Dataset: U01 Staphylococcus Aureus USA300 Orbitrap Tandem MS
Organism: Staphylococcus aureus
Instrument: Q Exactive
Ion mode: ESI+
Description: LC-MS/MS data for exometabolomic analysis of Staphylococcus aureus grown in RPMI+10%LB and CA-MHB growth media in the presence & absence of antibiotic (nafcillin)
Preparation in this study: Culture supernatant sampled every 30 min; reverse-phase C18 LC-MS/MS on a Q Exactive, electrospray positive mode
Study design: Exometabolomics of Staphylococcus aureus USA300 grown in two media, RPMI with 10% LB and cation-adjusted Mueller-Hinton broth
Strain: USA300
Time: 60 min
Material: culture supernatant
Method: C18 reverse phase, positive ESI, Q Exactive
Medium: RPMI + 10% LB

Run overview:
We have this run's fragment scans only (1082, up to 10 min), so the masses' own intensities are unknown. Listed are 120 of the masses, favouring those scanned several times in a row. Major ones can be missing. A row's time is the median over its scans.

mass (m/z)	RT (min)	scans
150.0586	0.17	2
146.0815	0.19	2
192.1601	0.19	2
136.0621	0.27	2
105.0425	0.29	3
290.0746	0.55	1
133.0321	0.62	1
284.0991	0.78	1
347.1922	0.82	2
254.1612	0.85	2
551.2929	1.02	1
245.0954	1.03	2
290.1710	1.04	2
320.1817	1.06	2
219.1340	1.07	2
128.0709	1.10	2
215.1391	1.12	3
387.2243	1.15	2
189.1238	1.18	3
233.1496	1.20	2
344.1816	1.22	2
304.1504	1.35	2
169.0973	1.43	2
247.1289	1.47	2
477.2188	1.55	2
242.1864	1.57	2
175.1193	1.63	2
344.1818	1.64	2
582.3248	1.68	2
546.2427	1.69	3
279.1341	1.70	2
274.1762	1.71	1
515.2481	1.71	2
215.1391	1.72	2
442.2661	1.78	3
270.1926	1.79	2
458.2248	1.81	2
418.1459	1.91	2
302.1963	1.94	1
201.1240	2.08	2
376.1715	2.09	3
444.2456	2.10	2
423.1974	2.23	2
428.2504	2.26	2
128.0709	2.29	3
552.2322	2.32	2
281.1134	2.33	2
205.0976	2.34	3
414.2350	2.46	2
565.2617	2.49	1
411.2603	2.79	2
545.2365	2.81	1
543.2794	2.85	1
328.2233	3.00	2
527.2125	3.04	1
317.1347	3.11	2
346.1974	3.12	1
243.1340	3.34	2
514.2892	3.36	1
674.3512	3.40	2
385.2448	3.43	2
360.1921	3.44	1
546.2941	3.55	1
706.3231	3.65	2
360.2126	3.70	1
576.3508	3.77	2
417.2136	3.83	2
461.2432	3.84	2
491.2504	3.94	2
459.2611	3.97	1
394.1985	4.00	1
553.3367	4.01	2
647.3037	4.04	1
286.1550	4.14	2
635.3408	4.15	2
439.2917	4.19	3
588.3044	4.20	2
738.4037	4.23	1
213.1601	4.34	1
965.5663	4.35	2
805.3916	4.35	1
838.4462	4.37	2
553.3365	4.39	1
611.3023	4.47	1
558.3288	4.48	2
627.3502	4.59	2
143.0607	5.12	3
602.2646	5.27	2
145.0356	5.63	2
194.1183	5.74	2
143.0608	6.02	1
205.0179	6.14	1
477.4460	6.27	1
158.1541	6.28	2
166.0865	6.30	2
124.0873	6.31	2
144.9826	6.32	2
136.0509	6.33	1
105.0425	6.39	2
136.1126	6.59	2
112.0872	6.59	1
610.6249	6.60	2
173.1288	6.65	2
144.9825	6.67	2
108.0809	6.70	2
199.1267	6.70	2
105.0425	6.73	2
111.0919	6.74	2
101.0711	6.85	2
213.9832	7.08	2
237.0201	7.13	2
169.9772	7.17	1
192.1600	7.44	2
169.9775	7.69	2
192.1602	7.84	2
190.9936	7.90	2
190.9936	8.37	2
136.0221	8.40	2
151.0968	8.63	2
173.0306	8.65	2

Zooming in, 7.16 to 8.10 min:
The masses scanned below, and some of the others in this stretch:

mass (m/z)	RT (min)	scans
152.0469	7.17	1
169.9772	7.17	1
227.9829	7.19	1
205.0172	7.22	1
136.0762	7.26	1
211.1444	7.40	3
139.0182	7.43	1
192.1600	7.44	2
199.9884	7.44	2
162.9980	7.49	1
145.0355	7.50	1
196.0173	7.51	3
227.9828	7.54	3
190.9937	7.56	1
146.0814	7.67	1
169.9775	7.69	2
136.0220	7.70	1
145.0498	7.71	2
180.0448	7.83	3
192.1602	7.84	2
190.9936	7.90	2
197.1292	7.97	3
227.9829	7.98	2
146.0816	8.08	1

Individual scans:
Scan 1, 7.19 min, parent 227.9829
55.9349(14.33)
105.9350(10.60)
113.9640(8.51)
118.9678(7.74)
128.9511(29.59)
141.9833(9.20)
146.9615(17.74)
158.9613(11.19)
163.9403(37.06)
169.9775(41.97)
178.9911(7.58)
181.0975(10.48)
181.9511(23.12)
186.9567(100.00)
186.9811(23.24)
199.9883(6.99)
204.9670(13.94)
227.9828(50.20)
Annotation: Reads as inorganic or metal-containing ion. (p = 0.80)

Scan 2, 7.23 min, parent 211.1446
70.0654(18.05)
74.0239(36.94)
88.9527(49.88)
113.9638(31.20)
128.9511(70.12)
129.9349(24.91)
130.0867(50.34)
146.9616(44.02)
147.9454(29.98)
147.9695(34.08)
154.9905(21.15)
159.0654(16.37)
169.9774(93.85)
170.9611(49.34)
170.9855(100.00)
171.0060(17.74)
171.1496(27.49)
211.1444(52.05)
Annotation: Ion formula probably C11H19N2O2+. The call may need more than this one scan. Much of the strong signal is not assigned to this ion.

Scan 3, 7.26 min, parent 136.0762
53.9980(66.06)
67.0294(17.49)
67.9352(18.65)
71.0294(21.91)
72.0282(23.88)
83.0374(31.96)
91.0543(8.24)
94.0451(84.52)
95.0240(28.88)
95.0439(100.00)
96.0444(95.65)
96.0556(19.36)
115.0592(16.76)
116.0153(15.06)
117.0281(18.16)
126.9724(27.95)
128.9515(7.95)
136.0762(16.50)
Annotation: Ion formula C8H10NO+; adduct and structure open. Much of the strong signal is not assigned to this ion.

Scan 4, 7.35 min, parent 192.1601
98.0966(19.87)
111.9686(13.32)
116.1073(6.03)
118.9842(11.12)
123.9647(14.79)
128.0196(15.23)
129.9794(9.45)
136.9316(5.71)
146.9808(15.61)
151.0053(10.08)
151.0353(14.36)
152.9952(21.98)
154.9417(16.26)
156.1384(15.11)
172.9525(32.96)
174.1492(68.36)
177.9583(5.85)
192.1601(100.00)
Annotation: C9H22NO3+; most likely C9H21NO3 as [M+H]+. No structure assigned.

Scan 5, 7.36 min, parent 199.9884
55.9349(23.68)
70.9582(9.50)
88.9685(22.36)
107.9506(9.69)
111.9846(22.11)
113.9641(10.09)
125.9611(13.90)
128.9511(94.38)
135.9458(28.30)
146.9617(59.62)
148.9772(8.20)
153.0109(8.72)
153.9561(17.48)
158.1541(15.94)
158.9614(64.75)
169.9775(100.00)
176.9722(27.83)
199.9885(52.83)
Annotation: Reads as inorganic or metal-containing ion. (p = 0.80)

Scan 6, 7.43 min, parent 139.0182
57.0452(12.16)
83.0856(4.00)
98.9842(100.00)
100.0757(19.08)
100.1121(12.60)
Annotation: Small ions: 57.0452 C2H5N2+. No confident formula. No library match.

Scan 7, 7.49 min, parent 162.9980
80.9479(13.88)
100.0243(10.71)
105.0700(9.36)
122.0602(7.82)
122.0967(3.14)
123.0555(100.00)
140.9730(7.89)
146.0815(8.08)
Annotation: No confident formula. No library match.

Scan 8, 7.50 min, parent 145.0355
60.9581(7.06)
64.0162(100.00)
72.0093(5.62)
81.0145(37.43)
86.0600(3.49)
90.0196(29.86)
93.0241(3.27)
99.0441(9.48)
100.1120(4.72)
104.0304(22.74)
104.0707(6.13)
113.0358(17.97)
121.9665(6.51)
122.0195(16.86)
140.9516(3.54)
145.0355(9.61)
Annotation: Small ions: 99.0441 C5H7O2+. No confident formula. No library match.

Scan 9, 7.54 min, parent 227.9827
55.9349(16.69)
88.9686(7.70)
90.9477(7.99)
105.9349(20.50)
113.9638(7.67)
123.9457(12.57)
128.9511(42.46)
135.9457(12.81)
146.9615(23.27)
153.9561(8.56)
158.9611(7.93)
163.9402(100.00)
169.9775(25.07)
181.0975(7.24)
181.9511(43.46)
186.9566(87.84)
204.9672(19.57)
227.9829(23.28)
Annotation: Reads as inorganic or metal-containing ion. (p = 0.80)

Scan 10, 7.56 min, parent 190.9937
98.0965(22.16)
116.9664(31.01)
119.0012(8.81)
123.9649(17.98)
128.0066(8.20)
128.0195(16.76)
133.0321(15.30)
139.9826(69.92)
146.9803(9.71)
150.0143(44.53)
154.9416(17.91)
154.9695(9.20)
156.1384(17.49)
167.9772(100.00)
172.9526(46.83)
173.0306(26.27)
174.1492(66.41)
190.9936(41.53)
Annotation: Reads as inorganic or metal-containing ion. (p = 0.80)

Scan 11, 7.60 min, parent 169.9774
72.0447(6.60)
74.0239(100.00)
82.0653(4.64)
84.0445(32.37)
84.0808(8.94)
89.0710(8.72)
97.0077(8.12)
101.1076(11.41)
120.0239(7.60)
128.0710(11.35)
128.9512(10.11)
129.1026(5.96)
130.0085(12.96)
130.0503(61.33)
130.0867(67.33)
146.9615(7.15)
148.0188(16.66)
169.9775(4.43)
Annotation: Small ions: 74.0239 C2H4NO2+. No confident formula. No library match.

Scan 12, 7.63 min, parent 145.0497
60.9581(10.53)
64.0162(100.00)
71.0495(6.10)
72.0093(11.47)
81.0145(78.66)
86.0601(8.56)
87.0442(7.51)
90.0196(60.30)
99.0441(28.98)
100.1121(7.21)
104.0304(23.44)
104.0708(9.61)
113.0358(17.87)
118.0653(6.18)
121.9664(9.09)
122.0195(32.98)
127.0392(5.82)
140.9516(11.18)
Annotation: Ion formula C6H9O4+; adduct and structure open. Much of the strong signal is not assigned to this ion.

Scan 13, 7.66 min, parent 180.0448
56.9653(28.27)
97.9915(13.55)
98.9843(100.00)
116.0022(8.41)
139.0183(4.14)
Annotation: Probably not a sample metabolite as such: calcium adduct ion, CaC6H10N3O+. (p = 0.73)

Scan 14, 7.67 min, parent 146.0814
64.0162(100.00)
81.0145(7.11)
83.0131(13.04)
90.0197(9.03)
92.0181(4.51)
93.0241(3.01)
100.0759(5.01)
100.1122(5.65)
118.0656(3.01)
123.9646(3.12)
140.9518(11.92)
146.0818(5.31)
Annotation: Ion formula probably C6H12NO3+. (p = 0.52).
Fragment ions:
- 83.0131 = C4H3O2+
- 90.0197 = C2H4NO3+ loss of C4H8
- 100.0759 = C5H10NO+ loss of CH2O2
- 146.0818 = C6H12NO3+ precursor

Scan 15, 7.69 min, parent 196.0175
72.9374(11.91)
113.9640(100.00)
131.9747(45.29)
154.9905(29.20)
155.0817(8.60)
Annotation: Reads as inorganic or metal-containing ion. (p = 0.80)

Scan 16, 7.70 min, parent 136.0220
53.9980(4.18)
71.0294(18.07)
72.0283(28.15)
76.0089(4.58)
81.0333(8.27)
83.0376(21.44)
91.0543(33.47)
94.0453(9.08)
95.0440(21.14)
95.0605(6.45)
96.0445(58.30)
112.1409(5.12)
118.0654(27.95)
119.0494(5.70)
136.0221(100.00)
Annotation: Ion formula probably C7H6NS+. The call may need more than this one scan. Much of the strong signal is not assigned to this ion.

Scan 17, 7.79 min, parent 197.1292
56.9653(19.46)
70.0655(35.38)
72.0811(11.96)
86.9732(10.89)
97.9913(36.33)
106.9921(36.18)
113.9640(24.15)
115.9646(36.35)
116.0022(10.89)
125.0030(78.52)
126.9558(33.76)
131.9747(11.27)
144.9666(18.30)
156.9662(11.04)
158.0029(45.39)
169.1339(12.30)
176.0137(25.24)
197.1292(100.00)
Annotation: Losses from the precursor: CO to 169.1339. Small ions: 169.1339 C9H17N2O+, 72.0811 C4H10N+, 70.0655 C4H8N+. Commonly read as 70.0655 (proline immonium), though other structures fit. No confident formula. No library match.

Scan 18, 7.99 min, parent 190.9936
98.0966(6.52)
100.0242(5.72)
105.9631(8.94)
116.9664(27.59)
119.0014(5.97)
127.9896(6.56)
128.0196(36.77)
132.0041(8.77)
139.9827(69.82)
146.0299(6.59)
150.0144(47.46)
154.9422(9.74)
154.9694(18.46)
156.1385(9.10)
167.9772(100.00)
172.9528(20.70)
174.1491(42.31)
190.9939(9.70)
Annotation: Reads as inorganic or metal-containing ion. (p = 0.80)

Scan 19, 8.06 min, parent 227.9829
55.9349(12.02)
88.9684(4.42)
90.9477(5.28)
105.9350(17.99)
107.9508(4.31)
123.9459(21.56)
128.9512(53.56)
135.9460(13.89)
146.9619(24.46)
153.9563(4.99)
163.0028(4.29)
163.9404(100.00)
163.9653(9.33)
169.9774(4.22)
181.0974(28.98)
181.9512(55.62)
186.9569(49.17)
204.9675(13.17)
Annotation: Reads as inorganic or metal-containing ion. (p = 0.80)

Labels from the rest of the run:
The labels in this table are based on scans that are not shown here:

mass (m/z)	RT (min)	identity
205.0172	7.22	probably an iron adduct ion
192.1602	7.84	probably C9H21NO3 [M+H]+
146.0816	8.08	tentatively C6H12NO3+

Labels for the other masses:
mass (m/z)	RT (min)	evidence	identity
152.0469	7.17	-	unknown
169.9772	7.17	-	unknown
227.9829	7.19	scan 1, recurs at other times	probably an inorganic or metal-containing ion (perhaps background, or a peak's tail)
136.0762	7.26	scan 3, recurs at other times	probably C8H10NO+ (the spectrum may be mixed) (perhaps background, or a peak's tail)
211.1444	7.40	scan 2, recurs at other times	tentatively C11H19N2O2+ (the spectrum may be mixed) (perhaps background, or a peak's tail)
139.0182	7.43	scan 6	unknown
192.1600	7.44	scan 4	probably C9H21NO3 [M+H]+
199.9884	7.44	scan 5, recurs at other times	probably an inorganic or metal-containing ion (perhaps background, or a peak's tail)
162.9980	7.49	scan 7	unknown
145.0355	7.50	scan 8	unknown
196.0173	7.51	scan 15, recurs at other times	probably an inorganic or metal-containing ion (perhaps background, or a peak's tail)
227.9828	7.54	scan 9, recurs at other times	probably an inorganic or metal-containing ion (perhaps background, or a peak's tail)
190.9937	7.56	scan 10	probably an inorganic or metal-containing ion
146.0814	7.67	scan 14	tentatively C6H12NO3+
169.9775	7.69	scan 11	unknown
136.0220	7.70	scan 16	tentatively C7H6NS+ (the spectrum may be mixed)
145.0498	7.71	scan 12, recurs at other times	probably C6H9O4+ (the spectrum may be mixed) (perhaps background, or a peak's tail)
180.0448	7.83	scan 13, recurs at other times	probably a calcium adduct ion (perhaps background, or a peak's tail)
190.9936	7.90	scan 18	probably an inorganic or metal-containing ion
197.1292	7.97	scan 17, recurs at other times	unknown (perhaps background, or a peak's tail)
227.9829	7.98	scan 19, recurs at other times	probably an inorganic or metal-containing ion (perhaps background, or a peak's tail)